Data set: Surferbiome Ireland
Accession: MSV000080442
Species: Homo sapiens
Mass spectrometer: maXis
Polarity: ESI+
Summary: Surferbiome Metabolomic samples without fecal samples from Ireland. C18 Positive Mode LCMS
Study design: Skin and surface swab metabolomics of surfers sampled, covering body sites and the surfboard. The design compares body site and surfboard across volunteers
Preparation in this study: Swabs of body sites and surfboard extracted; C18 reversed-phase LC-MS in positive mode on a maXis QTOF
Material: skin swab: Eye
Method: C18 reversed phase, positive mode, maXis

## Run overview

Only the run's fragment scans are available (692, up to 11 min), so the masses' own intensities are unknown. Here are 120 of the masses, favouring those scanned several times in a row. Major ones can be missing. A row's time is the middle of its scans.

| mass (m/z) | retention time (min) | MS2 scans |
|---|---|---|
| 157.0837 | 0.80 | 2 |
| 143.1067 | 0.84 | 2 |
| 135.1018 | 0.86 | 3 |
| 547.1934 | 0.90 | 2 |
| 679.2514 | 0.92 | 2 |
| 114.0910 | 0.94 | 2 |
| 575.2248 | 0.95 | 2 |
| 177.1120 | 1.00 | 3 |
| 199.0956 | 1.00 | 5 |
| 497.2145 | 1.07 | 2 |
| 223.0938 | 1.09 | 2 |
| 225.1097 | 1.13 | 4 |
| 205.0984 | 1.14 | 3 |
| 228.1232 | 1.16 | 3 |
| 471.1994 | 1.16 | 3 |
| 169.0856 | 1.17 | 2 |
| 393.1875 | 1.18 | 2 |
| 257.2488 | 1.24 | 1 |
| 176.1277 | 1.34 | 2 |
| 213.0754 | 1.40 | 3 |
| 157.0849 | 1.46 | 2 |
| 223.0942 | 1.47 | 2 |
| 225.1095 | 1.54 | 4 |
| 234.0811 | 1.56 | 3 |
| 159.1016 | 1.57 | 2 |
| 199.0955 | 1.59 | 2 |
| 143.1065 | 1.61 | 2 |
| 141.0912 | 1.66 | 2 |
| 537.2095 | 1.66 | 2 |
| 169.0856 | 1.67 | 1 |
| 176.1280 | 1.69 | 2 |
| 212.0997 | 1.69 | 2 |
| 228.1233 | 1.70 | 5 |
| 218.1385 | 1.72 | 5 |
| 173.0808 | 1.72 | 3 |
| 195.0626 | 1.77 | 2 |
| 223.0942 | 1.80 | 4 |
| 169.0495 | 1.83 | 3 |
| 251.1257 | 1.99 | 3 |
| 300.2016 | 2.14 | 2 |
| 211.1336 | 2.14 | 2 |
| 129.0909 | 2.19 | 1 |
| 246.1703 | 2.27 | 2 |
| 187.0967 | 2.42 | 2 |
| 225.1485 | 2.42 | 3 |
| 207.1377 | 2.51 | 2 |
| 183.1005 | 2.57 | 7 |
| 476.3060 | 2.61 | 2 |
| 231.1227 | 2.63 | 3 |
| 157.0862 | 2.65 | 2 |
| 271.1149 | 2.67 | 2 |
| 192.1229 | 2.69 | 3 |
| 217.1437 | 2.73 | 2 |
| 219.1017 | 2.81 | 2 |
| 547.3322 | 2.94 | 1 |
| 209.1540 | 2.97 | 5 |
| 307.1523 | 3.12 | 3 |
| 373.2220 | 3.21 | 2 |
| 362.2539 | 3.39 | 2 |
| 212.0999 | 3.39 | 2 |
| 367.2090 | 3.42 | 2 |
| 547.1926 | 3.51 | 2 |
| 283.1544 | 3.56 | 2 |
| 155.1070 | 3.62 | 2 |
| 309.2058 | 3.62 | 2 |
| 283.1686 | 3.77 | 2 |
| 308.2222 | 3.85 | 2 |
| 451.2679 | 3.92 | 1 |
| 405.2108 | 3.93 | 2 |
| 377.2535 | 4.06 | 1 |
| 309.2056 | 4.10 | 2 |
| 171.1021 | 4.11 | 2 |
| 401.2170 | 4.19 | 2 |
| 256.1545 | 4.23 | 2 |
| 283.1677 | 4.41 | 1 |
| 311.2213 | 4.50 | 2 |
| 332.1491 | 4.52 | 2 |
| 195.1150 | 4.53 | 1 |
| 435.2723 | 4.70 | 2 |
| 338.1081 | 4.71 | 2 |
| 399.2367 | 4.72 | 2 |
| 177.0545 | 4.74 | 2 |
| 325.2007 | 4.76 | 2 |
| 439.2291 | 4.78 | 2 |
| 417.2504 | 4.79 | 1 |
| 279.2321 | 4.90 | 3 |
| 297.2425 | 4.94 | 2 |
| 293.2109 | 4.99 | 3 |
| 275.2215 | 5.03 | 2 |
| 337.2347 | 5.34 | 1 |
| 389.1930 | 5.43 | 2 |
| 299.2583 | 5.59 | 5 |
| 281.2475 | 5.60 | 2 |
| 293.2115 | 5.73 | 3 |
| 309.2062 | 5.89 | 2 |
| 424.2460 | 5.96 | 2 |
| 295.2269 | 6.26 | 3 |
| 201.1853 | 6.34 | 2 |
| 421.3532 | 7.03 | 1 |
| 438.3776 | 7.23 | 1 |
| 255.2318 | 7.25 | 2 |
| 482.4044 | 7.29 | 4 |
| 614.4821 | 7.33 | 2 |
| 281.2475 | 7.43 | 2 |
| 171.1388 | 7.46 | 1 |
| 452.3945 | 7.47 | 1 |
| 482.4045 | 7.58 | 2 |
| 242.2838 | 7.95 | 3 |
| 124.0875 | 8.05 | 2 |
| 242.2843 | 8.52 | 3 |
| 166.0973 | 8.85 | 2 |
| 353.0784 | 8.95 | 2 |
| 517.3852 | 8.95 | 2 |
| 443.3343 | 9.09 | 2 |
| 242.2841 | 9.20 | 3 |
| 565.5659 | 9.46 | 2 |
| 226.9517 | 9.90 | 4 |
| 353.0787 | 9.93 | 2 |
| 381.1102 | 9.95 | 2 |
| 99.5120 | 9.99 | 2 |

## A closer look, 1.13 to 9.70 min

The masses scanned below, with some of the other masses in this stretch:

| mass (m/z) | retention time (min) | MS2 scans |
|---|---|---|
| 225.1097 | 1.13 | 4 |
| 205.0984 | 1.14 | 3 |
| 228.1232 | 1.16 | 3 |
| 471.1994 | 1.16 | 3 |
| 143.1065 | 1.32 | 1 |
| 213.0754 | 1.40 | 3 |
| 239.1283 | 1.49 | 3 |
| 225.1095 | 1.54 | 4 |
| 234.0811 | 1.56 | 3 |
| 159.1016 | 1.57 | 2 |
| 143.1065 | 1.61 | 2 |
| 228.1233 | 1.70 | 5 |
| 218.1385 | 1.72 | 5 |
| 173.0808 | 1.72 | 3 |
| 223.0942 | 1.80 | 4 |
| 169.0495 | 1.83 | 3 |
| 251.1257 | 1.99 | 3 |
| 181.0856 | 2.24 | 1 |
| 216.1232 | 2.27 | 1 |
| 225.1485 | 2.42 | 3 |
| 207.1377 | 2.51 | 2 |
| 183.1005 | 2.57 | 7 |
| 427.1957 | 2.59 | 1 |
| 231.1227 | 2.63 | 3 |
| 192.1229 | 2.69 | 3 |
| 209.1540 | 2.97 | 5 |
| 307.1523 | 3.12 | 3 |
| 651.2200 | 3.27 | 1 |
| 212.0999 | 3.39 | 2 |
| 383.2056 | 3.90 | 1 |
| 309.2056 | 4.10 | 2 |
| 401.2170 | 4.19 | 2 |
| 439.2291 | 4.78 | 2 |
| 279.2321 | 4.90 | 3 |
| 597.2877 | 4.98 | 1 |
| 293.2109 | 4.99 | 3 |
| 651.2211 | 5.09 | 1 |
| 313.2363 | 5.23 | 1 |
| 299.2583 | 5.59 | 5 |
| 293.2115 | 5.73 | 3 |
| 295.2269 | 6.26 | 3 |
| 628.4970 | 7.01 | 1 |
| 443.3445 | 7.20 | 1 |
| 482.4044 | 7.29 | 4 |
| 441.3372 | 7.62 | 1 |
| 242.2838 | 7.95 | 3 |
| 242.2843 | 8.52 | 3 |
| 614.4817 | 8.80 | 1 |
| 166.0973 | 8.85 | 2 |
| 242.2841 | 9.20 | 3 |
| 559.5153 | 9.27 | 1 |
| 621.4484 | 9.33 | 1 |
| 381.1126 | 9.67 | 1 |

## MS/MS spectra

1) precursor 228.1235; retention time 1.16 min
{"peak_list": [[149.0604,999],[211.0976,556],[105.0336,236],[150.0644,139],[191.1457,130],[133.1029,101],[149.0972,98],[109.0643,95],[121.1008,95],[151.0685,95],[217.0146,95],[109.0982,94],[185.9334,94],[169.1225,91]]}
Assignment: Ion formula C11H18NO4+; adduct and structure open.
Peaks: m/z 105.0336 C7H5O+; m/z 109.0643 C7H9O+ (loss of C4H9NO3); m/z 121.1008 C9H13+ (loss of C2H5NO4); m/z 149.0604 C9H9O2+; m/z 169.1225 C10H17O2+ (loss of CHNO2); m/z 211.0976 C11H15O4+ (loss of NH3)

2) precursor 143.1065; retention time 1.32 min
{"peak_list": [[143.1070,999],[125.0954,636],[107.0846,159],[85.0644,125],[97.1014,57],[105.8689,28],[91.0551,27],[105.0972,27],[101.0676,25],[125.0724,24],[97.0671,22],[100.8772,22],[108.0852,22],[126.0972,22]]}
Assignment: C8H15O2+; most likely C8H14O2 as [M+H]+. No structure assigned. Class: Lactones.
Chance of each structure for C8H14O2 [M+H]+: CCCC1CCCC(=O)O1 (0.20); gamma-Octanolactone, CCCCC1CCC(=O)O1 (0.12); not listed (0.68)
Peaks: m/z 85.0644 C5H9O+ (loss of C3H6O); m/z 91.0551 C7H7+; m/z 97.1014 C7H13+ (loss of CH2O2); m/z 107.0846 C8H11+ (loss of 2 H2O); m/z 125.0954 C8H13O+ (loss of H2O); m/z 143.1070 C8H15O2+ precursor

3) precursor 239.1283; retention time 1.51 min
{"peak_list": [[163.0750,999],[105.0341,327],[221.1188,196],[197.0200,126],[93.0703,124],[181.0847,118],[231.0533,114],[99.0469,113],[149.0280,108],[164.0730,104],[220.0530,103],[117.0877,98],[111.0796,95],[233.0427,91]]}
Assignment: C13H19O4+; most likely C13H18O4 as [M+H]+. No structure assigned. Class: Benzene and substituted derivatives.
Chance of each structure for C13H18O4 [M+H]+: 1-(2-hydroxypropoxy)propan-2-yl benzoate, CC(O)COCC(C)OC(=O)c1ccccc1 (0.38); 1-(1-hydroxypropan-2-yloxy)propan-2-yl benzoate, CC(CO)OCC(C)OC(=O)c1ccccc1 (0.06); not listed (0.56)
Peaks: m/z 93.0703 C7H9+ (loss of C6H10O4); m/z 105.0341 C7H5O+ (loss of C6H14O3); m/z 111.0796 C7H11O+ (loss of C6H8O3); m/z 163.0750 C10H11O2+ (loss of C3H8O2)

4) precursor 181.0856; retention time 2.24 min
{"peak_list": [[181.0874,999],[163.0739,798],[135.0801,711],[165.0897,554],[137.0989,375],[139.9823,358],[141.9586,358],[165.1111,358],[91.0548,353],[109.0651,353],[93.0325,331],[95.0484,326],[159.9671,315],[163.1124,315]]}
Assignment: Ion formula C10H13O3+; adduct and structure open.

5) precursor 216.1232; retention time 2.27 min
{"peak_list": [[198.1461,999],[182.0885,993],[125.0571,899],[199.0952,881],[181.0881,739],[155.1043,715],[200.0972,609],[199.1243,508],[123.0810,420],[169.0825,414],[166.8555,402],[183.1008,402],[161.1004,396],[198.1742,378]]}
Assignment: Tentative composition C10H18NO4+. Much of the strong signal is not assigned to this ion.

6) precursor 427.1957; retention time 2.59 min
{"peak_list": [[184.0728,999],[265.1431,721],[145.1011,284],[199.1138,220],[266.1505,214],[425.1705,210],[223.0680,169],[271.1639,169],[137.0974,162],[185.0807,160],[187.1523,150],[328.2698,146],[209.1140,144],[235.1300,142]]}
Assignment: Mass differences fit C6H10O5 to 265.1431. By mass alone: 145.1011 C11H13+. No confident formula. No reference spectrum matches.

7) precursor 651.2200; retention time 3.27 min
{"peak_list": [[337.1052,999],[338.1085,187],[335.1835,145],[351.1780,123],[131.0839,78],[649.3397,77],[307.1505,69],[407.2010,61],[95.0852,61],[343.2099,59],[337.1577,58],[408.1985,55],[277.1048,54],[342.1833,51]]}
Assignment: By mass alone: 95.0852 C7H11+. Tentative formulas, best first: C36H36NaO10+, score 0.10. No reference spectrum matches.

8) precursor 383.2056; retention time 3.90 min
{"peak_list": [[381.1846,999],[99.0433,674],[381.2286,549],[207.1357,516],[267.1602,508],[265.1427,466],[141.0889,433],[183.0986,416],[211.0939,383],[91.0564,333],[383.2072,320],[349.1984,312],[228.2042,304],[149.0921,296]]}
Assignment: By mass alone: 149.0921 C5H13N2O3+. No confident formula. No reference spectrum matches.

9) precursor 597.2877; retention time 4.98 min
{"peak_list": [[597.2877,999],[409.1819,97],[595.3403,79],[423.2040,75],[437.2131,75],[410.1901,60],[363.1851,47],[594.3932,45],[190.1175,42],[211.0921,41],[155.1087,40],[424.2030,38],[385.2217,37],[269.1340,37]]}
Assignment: Tentative composition C28H46NaO12+.
Peaks: m/z 269.1340 C21H17+; m/z 409.1819 C19H30NaO8+ (loss of C9H16O4); m/z 410.1901 C19H31NaO8+•; m/z 423.2040 C22H31O8+; m/z 437.2131 C21H34NaO8+ (loss of C7H12O4); m/z 597.2877 C28H46NaO12+ precursor

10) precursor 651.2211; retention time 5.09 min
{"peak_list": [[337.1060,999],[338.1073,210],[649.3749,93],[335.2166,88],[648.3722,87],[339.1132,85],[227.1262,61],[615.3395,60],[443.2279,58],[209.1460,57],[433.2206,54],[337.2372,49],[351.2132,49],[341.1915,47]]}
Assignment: Tentative composition C36H36NaO10+.
Peaks: m/z 227.1262 C10H20NaO4+

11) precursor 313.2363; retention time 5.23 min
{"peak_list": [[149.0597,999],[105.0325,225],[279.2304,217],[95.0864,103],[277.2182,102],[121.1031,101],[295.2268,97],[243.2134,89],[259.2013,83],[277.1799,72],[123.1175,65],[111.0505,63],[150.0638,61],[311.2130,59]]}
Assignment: Ion formula C18H33O4+; adduct and structure open. This scan alone may not settle the call.
Peaks: m/z 95.0864 C7H11+; m/z 105.0325 C7H5O+; m/z 123.1175 C9H15+ (loss of C9H18O4); m/z 149.0597 C9H9O2+; m/z 295.2268 C18H31O3+ (loss of H2O)

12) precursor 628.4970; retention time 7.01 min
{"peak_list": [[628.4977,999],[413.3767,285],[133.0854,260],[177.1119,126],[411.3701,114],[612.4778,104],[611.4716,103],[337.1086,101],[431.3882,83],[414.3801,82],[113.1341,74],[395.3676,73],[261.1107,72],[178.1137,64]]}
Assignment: Mass differences fit NH3 to 611.4716. No confident formula. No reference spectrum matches.

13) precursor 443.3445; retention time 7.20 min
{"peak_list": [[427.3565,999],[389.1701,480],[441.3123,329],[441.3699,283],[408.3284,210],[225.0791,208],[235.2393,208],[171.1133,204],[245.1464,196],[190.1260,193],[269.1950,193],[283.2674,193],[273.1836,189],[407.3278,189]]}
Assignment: No confident formula. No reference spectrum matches.

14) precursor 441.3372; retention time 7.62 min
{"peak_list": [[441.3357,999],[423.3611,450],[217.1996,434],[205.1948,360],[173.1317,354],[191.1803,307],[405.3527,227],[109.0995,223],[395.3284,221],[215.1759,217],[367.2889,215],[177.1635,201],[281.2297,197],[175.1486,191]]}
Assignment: Tentative composition C29H45O3+. Much of the strong signal is not assigned to this ion.

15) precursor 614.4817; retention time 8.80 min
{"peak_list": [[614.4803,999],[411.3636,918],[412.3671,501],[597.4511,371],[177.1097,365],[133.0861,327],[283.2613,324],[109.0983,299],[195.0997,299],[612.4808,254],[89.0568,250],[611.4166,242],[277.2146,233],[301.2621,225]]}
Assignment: Mass differences fit NH3 to 597.4511. No confident formula. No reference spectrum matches.

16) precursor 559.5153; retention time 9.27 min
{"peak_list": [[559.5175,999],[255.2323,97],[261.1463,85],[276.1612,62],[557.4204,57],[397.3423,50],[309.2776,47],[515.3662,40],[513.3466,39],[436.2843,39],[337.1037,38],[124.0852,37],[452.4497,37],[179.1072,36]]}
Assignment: Tentative composition C34H68N2NaO2+. This ion alone may not settle the call.

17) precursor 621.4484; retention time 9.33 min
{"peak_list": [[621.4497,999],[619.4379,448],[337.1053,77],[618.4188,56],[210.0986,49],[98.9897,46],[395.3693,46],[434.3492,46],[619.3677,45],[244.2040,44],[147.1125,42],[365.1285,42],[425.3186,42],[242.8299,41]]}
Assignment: By mass alone: 147.1125 C6H15N2O2+. No confident formula. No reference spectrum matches.

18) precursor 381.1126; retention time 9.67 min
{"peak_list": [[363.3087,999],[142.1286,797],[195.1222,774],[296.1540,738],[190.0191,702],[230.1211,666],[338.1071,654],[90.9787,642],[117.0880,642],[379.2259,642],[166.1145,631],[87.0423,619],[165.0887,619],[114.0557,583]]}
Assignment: Mass differences fit HNCO to 338.1071. By mass alone: 114.0557 C5H8NO2+. No confident formula. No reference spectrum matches.

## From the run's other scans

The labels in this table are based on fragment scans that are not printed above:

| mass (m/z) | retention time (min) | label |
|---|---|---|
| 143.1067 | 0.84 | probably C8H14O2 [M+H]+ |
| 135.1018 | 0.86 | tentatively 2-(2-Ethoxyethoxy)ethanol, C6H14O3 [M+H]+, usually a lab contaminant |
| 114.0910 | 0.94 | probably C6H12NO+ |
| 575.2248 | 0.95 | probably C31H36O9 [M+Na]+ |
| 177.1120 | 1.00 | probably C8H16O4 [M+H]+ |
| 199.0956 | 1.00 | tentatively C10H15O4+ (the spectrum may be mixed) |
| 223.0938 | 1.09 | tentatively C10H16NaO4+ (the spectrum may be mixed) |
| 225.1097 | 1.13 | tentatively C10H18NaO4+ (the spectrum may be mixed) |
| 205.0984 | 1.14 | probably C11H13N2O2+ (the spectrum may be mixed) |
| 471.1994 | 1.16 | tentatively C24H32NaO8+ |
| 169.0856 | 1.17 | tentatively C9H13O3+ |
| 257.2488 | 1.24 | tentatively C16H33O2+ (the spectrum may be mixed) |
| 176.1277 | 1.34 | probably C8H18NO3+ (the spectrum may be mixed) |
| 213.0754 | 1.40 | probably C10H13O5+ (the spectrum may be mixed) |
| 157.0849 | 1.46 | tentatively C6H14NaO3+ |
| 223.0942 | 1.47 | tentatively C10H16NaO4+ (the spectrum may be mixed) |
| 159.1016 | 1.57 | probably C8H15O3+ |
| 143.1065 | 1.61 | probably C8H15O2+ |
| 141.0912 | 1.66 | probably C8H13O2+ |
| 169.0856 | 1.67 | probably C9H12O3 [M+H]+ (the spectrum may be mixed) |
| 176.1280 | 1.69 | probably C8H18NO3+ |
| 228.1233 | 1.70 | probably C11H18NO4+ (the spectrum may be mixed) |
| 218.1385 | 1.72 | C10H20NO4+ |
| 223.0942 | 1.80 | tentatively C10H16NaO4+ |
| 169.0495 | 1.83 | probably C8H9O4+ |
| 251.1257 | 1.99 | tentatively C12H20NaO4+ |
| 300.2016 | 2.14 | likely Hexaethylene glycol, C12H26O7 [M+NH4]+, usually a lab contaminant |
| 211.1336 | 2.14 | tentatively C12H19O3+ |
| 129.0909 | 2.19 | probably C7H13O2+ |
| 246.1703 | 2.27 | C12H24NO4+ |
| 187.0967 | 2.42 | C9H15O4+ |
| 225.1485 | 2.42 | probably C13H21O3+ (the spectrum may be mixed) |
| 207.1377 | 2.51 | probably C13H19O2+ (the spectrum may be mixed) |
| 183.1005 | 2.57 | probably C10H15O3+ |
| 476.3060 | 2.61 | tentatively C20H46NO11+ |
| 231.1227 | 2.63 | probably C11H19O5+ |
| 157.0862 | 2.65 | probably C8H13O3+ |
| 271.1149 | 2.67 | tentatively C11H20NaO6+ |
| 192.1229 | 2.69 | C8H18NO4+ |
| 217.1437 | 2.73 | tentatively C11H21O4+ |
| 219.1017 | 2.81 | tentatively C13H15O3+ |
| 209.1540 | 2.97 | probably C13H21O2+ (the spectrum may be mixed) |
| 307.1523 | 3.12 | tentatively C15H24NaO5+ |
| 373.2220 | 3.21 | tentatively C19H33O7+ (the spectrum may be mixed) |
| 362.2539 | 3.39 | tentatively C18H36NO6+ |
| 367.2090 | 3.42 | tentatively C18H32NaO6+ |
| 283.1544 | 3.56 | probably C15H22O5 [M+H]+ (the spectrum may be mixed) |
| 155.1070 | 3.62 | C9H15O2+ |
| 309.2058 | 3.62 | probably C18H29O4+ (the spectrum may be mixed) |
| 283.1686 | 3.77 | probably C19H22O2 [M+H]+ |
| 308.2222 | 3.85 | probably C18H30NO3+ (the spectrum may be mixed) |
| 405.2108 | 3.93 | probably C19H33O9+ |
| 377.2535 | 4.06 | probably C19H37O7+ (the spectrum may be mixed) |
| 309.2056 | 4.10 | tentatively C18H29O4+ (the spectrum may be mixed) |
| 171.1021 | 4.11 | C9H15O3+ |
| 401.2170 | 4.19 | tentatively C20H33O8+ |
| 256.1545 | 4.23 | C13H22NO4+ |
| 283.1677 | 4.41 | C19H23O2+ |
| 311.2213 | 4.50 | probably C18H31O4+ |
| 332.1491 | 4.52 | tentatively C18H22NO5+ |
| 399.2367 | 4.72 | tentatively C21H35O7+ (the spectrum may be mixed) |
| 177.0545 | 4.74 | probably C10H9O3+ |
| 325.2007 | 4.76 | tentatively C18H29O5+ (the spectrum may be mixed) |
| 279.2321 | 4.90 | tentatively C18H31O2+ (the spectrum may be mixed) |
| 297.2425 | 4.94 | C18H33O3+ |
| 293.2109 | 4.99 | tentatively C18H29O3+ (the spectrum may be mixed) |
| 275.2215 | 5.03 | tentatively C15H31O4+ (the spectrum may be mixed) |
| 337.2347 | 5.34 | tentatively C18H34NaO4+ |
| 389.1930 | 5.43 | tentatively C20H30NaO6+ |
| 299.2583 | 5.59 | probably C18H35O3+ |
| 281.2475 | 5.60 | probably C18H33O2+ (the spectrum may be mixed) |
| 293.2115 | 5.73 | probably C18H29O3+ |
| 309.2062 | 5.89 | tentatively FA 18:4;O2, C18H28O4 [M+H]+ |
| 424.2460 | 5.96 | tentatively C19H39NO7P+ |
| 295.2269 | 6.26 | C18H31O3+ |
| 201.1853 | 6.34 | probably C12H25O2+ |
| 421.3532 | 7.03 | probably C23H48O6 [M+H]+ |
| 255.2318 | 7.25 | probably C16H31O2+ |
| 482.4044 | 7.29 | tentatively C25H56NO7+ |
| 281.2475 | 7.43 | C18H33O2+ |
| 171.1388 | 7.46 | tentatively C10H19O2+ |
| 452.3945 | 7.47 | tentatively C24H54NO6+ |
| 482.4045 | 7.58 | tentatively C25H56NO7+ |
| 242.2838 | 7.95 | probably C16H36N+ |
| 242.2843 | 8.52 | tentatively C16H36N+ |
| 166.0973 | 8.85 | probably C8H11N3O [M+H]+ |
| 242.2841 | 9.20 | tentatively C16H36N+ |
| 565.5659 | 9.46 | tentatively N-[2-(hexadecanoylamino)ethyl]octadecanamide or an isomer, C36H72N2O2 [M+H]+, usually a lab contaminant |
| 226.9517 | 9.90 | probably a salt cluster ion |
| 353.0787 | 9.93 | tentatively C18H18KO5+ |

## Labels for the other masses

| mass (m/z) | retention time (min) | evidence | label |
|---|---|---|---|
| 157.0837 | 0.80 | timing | probably [M+Na]+ of the molecule that gives 135.1018 (tentatively 2-(2-Ethoxyethoxy)ethanol), usually a lab contaminant |
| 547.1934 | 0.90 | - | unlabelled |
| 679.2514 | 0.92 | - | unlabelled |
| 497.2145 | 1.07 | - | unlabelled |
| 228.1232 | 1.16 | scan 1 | C11H18NO4+ |
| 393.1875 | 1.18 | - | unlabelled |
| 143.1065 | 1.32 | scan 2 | probably C8H14O2 [M+H]+ |
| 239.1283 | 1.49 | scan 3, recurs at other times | probably C13H18O4 [M+H]+ (perhaps background, or a peak's tail) |
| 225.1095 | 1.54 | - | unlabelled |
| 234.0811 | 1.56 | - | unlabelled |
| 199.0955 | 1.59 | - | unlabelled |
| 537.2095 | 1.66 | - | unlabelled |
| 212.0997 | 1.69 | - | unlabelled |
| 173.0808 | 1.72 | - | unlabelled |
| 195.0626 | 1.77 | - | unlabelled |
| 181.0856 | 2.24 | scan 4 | probably C10H13O3+ |
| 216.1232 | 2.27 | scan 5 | tentatively C10H18NO4+ (the spectrum may be mixed) |
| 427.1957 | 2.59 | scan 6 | unlabelled |
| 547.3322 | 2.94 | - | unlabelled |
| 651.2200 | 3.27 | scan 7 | unlabelled |
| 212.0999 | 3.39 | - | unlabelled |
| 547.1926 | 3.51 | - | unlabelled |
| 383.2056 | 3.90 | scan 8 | unlabelled |
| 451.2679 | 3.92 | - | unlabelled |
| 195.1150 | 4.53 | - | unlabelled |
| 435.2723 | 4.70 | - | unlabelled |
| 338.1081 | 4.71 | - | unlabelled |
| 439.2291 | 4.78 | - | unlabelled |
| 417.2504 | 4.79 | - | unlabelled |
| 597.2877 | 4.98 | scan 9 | tentatively C28H46NaO12+ |
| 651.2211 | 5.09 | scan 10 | tentatively C36H36NaO10+ |
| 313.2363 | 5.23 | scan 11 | probably C18H33O4+ |
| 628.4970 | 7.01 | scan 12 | unlabelled |
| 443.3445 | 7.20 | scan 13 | unlabelled |
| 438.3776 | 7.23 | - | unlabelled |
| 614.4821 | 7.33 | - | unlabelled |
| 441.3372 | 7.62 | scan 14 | tentatively C29H45O3+ (the spectrum may be mixed) |
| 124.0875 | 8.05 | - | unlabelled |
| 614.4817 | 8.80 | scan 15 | unlabelled |
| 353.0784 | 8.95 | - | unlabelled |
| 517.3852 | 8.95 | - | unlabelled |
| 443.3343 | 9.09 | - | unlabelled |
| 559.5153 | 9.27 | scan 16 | tentatively C34H68N2NaO2+ |
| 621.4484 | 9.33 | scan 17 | unlabelled |
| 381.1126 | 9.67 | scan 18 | unlabelled |
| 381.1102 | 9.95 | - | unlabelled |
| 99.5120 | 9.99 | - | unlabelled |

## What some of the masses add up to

- At 0.86 min, 2 masses probably come from one molecule, tentatively 2-(2-Ethoxyethoxy)ethanol (C6H14O3), usually a lab contaminant: 135.1018 [M+H]+ and 157.0837 [M+Na]+.